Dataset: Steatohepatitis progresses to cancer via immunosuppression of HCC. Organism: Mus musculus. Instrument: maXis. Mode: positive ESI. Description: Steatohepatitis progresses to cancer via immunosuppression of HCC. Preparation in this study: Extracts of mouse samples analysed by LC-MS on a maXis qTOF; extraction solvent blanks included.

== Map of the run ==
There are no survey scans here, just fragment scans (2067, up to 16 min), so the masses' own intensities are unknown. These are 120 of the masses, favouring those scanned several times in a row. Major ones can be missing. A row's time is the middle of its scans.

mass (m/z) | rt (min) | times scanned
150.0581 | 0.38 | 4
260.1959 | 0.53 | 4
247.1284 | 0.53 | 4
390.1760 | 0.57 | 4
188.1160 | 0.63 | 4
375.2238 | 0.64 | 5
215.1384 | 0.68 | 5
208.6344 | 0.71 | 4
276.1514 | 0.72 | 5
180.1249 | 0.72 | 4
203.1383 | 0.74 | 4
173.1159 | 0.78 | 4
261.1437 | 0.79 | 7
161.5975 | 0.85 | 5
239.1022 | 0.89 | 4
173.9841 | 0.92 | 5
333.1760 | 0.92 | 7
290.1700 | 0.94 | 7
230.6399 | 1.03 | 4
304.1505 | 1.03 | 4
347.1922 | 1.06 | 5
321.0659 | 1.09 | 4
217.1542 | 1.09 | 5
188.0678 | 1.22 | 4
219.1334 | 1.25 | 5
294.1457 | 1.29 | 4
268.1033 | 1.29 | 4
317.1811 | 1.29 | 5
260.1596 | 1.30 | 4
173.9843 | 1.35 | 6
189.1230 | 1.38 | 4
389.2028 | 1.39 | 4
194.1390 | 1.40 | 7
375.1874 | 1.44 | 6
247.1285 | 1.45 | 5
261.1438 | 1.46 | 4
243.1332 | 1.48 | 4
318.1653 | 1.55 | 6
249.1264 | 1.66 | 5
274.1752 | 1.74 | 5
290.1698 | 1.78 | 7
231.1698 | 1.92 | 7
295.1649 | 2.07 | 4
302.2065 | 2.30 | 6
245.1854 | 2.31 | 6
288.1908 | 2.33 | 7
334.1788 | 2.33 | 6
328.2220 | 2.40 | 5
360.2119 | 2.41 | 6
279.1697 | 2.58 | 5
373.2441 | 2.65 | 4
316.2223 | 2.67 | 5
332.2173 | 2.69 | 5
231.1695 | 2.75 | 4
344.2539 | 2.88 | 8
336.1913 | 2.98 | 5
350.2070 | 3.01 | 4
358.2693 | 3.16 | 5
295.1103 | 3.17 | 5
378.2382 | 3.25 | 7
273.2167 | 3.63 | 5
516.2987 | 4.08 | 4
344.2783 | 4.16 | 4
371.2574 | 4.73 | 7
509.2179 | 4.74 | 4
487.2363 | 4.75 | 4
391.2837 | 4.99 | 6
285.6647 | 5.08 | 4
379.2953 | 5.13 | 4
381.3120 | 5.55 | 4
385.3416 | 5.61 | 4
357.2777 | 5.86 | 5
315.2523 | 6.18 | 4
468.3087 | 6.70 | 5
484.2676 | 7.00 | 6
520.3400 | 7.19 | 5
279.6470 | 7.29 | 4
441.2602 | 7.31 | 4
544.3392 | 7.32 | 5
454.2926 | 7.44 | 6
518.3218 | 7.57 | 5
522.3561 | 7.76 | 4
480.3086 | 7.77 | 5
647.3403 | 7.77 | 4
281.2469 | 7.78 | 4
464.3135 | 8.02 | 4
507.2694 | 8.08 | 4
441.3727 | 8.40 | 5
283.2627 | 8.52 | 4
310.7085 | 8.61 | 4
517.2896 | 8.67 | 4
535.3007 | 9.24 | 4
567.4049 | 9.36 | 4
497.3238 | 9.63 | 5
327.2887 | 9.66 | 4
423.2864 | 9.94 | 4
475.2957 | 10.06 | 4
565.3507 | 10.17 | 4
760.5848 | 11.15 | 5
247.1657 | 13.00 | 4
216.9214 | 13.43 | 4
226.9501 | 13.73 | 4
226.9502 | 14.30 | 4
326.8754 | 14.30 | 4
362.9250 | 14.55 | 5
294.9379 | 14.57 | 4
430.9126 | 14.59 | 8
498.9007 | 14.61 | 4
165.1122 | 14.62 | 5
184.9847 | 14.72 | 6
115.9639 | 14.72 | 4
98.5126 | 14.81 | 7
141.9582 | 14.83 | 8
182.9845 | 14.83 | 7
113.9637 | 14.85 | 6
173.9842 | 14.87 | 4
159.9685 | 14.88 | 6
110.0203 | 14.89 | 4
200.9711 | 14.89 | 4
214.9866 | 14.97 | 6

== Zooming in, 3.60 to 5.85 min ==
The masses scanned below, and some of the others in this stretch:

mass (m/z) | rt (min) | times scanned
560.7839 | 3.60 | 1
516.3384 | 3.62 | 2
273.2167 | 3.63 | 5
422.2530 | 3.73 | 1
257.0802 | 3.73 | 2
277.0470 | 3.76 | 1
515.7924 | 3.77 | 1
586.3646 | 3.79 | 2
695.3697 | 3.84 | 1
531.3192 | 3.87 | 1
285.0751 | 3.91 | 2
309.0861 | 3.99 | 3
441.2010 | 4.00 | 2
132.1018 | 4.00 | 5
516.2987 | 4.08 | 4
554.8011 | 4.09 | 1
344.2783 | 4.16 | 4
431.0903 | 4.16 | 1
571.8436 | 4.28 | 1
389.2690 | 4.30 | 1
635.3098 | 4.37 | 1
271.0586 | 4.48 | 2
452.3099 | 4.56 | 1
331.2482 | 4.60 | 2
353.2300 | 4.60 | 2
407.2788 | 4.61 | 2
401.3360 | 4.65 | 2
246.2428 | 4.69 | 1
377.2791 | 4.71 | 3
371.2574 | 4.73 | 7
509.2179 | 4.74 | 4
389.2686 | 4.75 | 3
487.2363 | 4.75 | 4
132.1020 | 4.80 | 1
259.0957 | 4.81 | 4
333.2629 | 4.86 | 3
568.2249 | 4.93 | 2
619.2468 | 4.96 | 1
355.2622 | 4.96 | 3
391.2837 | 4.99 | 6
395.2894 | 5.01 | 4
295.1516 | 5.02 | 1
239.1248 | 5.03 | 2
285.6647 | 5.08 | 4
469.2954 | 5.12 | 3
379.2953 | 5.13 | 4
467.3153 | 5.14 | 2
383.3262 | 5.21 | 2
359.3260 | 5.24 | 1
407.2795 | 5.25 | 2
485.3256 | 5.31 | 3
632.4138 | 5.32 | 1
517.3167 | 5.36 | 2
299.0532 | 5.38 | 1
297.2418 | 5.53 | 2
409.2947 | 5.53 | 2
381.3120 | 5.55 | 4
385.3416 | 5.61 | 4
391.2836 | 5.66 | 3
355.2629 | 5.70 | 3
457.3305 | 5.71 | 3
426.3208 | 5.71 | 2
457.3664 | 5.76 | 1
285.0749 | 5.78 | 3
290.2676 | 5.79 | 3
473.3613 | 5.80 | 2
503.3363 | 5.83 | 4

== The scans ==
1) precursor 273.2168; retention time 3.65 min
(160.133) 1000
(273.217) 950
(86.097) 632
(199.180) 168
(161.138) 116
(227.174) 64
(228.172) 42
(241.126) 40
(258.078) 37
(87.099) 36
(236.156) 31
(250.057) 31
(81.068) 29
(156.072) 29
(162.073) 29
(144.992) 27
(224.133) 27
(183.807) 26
Ion C14H29N2O3+, likely [M+H]+ of C14H28N2O3; structure open. (p = 0.93). Likely class: Carboxylic acids and derivatives.
Peaks: 273.217 C14H29N2O3+ precursor; 227.174 C12H23N2O2+ loss of C2H6O; 199.180 C11H23N2O+ loss of C3H6O2; 160.133 C8H18NO2+; 86.097 C5H12N+

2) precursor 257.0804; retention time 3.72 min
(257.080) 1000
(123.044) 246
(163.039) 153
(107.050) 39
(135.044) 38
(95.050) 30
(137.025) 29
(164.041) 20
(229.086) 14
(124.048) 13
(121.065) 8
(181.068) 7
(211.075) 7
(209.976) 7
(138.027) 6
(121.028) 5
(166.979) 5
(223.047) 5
Level 3: C15H12O4 | [M+H]+ | Dihydrodaidzein or isomer | O=C1c2ccc(O)cc2OCC1c1ccc(O)cc1. Compound class: Phenylpropanoids and polyketides > Isoflavonoids.
Peaks: 257.080 C15H13O4+ precursor; 229.086 C14H13O3+ loss of CO; 163.039 C9H7O3+ loss of C6H6O; 135.044 C8H7O2+; 123.044 C7H7O2+; 121.065 C8H9O+; 121.028 C7H5O2+; 107.050 C7H7O+; 95.050 C6H7O+

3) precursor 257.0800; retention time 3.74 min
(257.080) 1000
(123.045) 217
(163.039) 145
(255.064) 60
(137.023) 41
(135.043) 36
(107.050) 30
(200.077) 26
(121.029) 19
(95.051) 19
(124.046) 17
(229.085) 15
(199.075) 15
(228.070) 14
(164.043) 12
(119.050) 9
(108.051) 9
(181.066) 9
C15H12O4, [M+H]+: Dihydrodaidzein or an isomer (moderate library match). c1cc(O)cc2c1C(=O)C(c1ccc(O)cc1)CO2.
Peaks: 257.080 C15H13O4+ precursor; 229.085 C14H13O3+ loss of CO; 199.075 C13H11O2+ loss of C2H2O2; 163.039 C9H7O3+ loss of C6H6O; 137.023 C7H5O3+; 123.045 C7H7O2+; 107.050 C7H7O+

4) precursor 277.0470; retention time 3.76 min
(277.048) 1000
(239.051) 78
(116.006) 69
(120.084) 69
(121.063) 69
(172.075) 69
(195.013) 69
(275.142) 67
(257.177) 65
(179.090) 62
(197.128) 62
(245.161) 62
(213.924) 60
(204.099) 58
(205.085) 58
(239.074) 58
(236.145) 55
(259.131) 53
The ion is C15H10NaO4+. Another ion of the same compound would help confirm this.

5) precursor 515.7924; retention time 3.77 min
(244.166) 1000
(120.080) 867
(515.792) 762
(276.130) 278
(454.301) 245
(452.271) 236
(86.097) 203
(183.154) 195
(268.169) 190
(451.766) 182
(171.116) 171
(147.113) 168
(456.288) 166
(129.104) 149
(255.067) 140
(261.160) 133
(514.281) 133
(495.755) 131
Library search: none. No formula scored well. By mass alone: 147.113 C6H15N2O2+, 120.080 C8H10N+. Possible markers: 120.080 (phenylalanine immonium).

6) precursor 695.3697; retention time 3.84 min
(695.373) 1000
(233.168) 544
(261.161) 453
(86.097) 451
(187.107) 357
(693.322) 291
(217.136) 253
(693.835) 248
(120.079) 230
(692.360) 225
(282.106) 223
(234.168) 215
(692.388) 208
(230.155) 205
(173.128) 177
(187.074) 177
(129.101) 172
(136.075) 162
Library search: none. No formula scored well. By mass alone: 86.097 C5H12N+. Possible markers: 86.097 (leucine or isoleucine immonium).

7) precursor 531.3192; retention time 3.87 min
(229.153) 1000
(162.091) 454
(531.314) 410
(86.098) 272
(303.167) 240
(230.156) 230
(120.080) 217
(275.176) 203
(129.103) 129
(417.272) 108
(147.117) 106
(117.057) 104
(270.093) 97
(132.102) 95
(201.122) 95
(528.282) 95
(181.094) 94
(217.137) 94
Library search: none. No formula scored well. By mass alone: 147.117 C11H15+, 132.102 C6H14NO2+, 129.103 C6H13N2O+, 120.080 C8H10N+. Possible markers: 120.080 (phenylalanine immonium).

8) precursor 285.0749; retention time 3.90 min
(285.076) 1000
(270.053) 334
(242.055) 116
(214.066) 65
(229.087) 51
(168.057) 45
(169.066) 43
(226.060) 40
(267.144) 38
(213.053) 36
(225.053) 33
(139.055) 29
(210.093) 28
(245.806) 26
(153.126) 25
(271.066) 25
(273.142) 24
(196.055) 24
The ion is C16H13O5+. (p = 1.00).
Peaks: 285.076 C16H13O5+ precursor; 270.053 C15H10O5+•; 229.087 C14H13O3+ loss of C2O2; 168.057 C12H8O+•
Candidates for C16H12O5 [M+H]+, with the chance of each: Glycitein, COc1cc2c(=O)c(-c3ccc(O)cc3)coc2cc1O: 0.07; biochanin A, COc1ccc(-c2coc3cc(O)cc(O)c3c2=O)cc1: 0.05; other: 0.88

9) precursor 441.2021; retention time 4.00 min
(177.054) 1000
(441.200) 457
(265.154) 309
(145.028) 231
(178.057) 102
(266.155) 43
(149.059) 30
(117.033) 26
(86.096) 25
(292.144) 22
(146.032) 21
Level 3: C24H28N2O6 | [M+H]+ | Diferuloyl putrescine or isomer | O=C(C=Cc1ccc(O)c(OC)c1)NCCCCNC(=O)C=Cc1ccc(O)c(OC)c1.
Peaks: 441.200 C24H29N2O6+ precursor; 266.155 C18H20NO+; 265.154 C14H21N2O3+; 177.054 C10H9O3+; 149.059 C9H9O2+; 145.028 C9H5O2+; 117.033 C8H5O+

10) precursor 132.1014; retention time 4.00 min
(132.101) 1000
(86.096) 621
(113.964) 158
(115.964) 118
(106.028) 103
Ion C6H14NO2+, likely [M+H]+ of C6H13NO2; structure open. (p = 0.98).
Peaks: 132.101 C6H14NO2+ precursor; 86.096 C5H12N+ loss of CH2O2

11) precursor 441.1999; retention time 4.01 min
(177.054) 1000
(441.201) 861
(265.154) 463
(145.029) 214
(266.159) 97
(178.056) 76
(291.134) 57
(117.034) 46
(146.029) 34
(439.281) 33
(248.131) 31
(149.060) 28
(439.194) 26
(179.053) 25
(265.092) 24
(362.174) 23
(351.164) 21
Tentative: Diferuloyl putrescine (C24H28N2O6, [M+H]+), COc1cc(C=CC(=O)NCCCCNC(=O)C=Cc2ccc(O)c(OC)c2)ccc1O, or a close isomer.
Peaks: 441.201 C24H29N2O6+ precursor; 291.134 C15H19N2O4+; 265.154 C14H21N2O3+; 177.054 C10H9O3+; 149.060 C9H9O2+; 145.029 C9H5O2+

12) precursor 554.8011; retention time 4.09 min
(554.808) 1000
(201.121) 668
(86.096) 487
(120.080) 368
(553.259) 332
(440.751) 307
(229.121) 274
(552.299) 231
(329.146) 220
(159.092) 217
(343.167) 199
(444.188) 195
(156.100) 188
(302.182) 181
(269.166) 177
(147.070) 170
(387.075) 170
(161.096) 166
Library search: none. No formula scored well. By mass alone: 159.092 C10H11N2+, 120.080 C8H10N+, 86.096 C5H12N+. Possible markers: 159.092 (tryptophan immonium), 120.080 (phenylalanine immonium), 86.096 (leucine or isoleucine immonium).

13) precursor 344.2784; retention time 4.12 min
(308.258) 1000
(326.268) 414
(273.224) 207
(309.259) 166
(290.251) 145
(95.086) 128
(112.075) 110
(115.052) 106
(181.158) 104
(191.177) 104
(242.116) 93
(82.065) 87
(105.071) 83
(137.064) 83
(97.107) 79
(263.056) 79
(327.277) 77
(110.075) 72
The ion is C19H38NO4+. (p = 0.99).
Peaks: 326.268 C19H36NO3+ loss of H2O; 308.258 C19H34NO2+ loss of 2 H2O; 181.158 C12H21O+; 112.075 C6H10NO+; 95.086 C7H11+; 82.065 C5H8N+

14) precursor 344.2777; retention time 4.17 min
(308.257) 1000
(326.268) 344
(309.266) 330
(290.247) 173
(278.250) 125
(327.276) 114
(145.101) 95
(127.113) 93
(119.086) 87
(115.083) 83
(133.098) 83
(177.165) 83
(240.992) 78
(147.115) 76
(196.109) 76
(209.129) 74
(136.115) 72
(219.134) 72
The ion is C19H38NO4+. (p = 0.95).
Peaks: 326.268 C19H36NO3+ loss of H2O; 308.257 C19H34NO2+ loss of 2 H2O; 290.247 C19H32NO+ loss of 3 H2O; 145.101 C11H13+; 119.086 C9H11+

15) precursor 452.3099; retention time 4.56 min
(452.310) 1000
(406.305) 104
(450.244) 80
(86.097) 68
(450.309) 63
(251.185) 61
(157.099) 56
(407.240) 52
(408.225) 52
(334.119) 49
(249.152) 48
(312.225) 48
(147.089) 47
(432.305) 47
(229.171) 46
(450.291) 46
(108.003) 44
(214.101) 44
Tentative composition C24H42N3O5+. This scan alone may not settle the call.

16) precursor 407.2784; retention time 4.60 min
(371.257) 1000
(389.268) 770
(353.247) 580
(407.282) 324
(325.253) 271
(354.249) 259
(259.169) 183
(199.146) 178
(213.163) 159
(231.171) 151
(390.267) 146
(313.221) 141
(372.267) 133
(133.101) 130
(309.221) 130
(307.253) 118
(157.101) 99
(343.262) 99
The ion is C24H39O5+. (p = 1.00). Likely class: Steroids and steroid derivatives.
Peaks: 407.282 C24H39O5+ precursor; 389.268 C24H37O4+ loss of H2O; 372.267 C24H36O3+•; 371.257 C24H35O3+ loss of 2 H2O; 353.247 C24H33O2+ loss of 3 H2O; 343.262 C23H35O2+ loss of CH2O2 + H2O; 325.253 C23H33O+; 309.221 C22H29O+; 259.169 C17H23O2+; 213.163 C16H21+; 157.101 C12H13+; 133.101 C10H13+

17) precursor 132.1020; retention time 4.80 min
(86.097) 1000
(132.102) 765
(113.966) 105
Ion C6H14NO2+, likely [M+H]+ of C6H13NO2; structure open. (p = 0.98).
Peaks: 132.102 C6H14NO2+ precursor; 86.097 C5H12N+ loss of CH2O2
Candidates for C6H13NO2 [M+H]+, with the chance of each: Leucine, CC(C)CC(N)C(=O)O: 0.12; Isoleucine, CCC(C)C(N)C(=O)O: 0.04; other: 0.84

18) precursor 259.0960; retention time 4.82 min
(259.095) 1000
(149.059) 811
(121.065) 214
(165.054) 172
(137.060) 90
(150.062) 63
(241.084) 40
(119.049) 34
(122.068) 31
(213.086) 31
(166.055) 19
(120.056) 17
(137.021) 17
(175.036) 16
Best structure, with high confidence: O-Desmethylangolensin, CC(C(=O)c1ccc(O)cc1O)c1ccc(O)cc1 (C15H14O4, [M+H]+). (p = 0.96). Likely class: Stilbenes.
Peaks: 259.095 C15H15O4+ precursor; 165.054 C9H9O3+ from *C(C)C(=O)c1ccc(O)cc1O; 149.059 C9H9O2+ from *C(=O)C(C)c1ccc(O)cc1; 137.060 C8H9O2+; 121.065 C8H9O+ from *C(C)c1ccc(O)cc1; 119.049 C8H7O+
Candidates for C15H14O4 [M+H]+, with the chance of each: O-Desmethylangolensin, CC(C(=O)c1ccc(O)cc1O)c1ccc(O)cc1: 0.96; other: 0.04

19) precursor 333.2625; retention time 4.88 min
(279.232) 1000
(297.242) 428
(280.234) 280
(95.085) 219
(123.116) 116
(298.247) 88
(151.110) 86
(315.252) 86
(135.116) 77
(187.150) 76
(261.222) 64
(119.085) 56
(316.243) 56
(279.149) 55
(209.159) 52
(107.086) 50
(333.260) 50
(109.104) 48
Ion C18H37O5+, likely [M+H]+ of C18H36O5; structure open. (p = 0.95). Likely class: Fatty Acyls.
Peaks: 333.260 C18H37O5+ precursor; 315.252 C18H35O4+ loss of H2O; 297.242 C18H33O3+ loss of 2 H2O; 279.232 C18H31O2+ loss of 3 H2O; 261.222 C18H29O+; 135.116 C10H15+; 123.116 C9H15+; 119.085 C9H11+; 107.086 C8H11+; 95.085 C7H11+

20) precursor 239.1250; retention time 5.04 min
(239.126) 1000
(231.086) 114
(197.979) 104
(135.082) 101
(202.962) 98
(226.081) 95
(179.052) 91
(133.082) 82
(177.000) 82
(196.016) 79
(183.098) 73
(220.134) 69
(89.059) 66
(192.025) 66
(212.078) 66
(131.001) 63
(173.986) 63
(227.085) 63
Tentative composition C11H20NaO4+. Another ion of the same compound would help confirm this.

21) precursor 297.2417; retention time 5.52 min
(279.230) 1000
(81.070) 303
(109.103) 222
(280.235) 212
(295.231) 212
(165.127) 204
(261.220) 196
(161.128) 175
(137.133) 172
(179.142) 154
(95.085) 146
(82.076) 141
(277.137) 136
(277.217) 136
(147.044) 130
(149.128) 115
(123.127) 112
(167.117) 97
The ion is C18H33O3+. (p = 1.00).
Peaks: 279.230 C18H31O2+ loss of H2O; 261.220 C18H29O+ loss of 2 H2O; 179.142 C12H19O+; 165.127 C11H17O+; 137.133 C10H17+; 95.085 C7H11+; 81.070 C6H9+

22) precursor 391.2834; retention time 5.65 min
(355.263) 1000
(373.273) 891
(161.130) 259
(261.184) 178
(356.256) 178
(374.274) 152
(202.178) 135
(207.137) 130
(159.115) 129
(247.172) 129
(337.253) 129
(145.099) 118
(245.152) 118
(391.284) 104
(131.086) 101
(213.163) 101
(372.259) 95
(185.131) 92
The ion is C24H39O4+. (p = 1.00).
Peaks: 391.284 C24H39O4+ precursor; 373.273 C24H37O3+ loss of H2O; 355.263 C24H35O2+ loss of 2 H2O; 337.253 C24H33O+ loss of 3 H2O; 261.184 C17H25O2+; 245.152 C16H21O2+; 213.163 C16H21+; 207.137 C13H19O2+; 185.131 C14H17+; 131.086 C10H11+

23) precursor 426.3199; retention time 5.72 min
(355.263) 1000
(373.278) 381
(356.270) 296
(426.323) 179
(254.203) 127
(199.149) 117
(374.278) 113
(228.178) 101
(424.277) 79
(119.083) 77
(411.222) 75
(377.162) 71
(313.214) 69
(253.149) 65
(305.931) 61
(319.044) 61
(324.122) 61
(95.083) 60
[M+NH4]+ of C24H40O5; a weak lead is cholic acid, CC(CCC(=O)O)C1CCC2C3C(O)CC4CC(O)CCC4(C)C3CC(O)C12C or something close to it. (p = 0.68). Likely class: Steroids and steroid derivatives.
Peaks: 426.323 C24H44NO5+ precursor; 356.270 C24H36O2+•; 355.263 C24H35O2+; 199.149 C15H19+
Candidates for C24H40O5 [M+NH4]+, with the chance of each: cholic acid, CC(CCC(=O)O)C1CCC2C3C(O)CC4CC(O)CCC4(C)C3CC(O)C12C: 0.10; 1,3,12-Trihydroxycholan-24-oic acid, CC(CCC(=O)O)C1CCC2C3CCC4CC(O)CC(O)C4(C)C3CC(O)C12C: 0.07; 1beta,3alpha,7alpha-Trihydroxy-5beta-cholan-24-oic Acid, CC(CCC(=O)O)C1CCC2C3C(O)CC4CC(O)CC(O)C4(C)C3CCC12C: 0.06; avicholic acid, CC(CCC(=O)O)C1C(O)CC2C3C(O)CC4CC(O)CCC4(C)C3CCC21C: 0.05; other: 0.72

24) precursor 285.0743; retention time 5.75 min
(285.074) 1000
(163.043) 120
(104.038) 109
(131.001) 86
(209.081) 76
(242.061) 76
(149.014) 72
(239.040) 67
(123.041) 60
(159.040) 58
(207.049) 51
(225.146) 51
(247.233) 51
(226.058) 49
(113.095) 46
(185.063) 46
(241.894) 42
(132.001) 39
Tentative composition C16H13O5+. This scan alone may not settle the call.

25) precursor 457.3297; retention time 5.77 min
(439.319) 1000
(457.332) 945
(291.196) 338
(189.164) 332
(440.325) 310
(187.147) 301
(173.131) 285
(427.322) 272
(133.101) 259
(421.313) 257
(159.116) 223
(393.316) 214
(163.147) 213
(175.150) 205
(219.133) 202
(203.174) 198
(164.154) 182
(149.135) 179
The ion is C29H45O4+. (p = 1.00).
Peaks: 457.332 C29H45O4+ precursor; 439.319 C29H43O3+ loss of H2O; 427.322 C28H43O3+ loss of CH2O; 393.316 C28H41O+ loss of CH2O2 + H2O; 291.196 C18H27O3+; 189.164 C14H21+; 187.147 C14H19+; 173.131 C13H17+; 163.147 C12H19+; 159.116 C12H15+; 133.101 C10H13+

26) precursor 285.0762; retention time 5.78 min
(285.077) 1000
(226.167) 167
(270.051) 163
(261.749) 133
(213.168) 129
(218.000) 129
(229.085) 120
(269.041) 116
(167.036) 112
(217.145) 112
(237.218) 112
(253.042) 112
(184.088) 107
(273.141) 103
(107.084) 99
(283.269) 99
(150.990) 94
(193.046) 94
Tentative composition C16H13O5+. This scan alone may not settle the call.

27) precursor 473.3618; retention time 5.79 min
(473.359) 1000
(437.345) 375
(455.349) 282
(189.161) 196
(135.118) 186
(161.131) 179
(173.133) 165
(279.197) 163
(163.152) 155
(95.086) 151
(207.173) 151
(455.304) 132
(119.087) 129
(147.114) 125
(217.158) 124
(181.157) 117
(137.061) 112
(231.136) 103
The ion is C30H49O4+.

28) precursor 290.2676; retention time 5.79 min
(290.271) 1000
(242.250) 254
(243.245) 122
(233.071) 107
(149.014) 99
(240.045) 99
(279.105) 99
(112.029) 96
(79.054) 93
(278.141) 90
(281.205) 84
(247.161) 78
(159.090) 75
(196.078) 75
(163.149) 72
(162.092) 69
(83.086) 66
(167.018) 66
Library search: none. No formula scored well. By mass alone: 83.086 C6H11+, 79.054 C6H7+.

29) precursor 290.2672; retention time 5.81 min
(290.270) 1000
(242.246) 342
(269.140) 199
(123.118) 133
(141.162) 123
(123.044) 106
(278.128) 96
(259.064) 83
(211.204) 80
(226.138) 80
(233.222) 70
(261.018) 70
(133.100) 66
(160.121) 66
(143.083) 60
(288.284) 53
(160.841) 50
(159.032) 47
Tentative composition C16H36NO3+. This scan alone may not settle the call.

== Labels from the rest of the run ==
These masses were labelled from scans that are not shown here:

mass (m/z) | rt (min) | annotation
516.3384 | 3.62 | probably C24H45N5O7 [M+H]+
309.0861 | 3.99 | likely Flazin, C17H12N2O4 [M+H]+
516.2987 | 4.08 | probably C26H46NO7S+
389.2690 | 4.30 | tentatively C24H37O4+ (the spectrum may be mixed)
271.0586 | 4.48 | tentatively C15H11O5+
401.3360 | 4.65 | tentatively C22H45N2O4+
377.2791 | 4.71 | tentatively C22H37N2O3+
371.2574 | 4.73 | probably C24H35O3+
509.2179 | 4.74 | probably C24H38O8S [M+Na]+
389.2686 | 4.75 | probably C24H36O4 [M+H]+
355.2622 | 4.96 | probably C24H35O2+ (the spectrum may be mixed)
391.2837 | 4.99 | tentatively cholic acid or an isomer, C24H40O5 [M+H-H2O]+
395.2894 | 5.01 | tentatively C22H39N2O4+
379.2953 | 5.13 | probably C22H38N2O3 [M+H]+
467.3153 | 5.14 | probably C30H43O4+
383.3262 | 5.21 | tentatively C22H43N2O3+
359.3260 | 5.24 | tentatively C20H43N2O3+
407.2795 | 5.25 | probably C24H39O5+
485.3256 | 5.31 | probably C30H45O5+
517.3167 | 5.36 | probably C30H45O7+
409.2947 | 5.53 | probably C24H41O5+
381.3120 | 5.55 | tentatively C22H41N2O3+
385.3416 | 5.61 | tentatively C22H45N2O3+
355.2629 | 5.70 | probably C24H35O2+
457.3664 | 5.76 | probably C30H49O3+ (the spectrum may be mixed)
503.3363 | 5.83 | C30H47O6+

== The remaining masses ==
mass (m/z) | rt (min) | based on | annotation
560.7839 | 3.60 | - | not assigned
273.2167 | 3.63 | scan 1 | probably C14H28N2O3 [M+H]+
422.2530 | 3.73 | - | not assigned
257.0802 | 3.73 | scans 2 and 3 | tentatively Dihydrodaidzein or an isomer, C15H12O4 [M+H]+
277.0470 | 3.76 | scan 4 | probably C15H10NaO4+
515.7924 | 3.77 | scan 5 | not assigned
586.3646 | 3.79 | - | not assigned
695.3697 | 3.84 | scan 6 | not assigned
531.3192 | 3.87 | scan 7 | not assigned
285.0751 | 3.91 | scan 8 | C16H13O5+
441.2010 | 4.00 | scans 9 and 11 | tentatively Diferuloyl putrescine or an isomer, C24H28N2O6 [M+H]+
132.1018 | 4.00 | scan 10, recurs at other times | probably C6H13NO2 [M+H]+ (perhaps background, or a peak's tail)
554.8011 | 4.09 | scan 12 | not assigned
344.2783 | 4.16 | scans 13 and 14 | C19H38NO4+
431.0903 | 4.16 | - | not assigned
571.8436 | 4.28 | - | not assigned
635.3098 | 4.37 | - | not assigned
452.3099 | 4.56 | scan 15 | tentatively C24H42N3O5+
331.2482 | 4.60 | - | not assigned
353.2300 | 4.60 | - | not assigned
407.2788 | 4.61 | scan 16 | C24H39O5+
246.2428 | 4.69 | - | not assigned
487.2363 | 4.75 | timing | probably [M+H]+ of the molecule that gives 509.2179 (C24H38O8S)
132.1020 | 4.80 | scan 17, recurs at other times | probably C6H13NO2 [M+H]+ (perhaps background, or a peak's tail)
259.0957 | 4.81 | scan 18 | O-Desmethylangolensin, C15H14O4 [M+H]+
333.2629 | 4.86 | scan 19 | probably C18H36O5 [M+H]+
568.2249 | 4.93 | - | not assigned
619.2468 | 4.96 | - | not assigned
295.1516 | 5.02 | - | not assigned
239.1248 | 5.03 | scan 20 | tentatively C11H20NaO4+
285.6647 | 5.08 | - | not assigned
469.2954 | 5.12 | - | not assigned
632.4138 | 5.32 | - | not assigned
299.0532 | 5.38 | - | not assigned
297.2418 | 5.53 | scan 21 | C18H33O3+
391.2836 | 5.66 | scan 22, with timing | probably [M+H-H2O]+ of the molecule that gives 426.3208 (tentatively cholic acid or an isomer)
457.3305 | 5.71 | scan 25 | C29H45O4+
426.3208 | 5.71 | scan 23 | tentatively cholic acid or an isomer, C24H40O5 [M+NH4]+
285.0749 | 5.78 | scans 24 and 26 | tentatively C16H13O5+
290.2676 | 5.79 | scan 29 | tentatively C16H36NO3+
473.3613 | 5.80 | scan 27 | probably C30H49O4+

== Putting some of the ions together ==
- At 4.74 min, 2 masses probably come from one molecule, C24H38O8S: 509.2179 [M+Na]+ and 487.2363 [M+H]+.
- At 5.71 min, 2 masses probably come from one molecule, tentatively cholic acid or an isomer (C24H40O5): 426.3208 [M+NH4]+ and 391.2836 [M+H-H2O]+.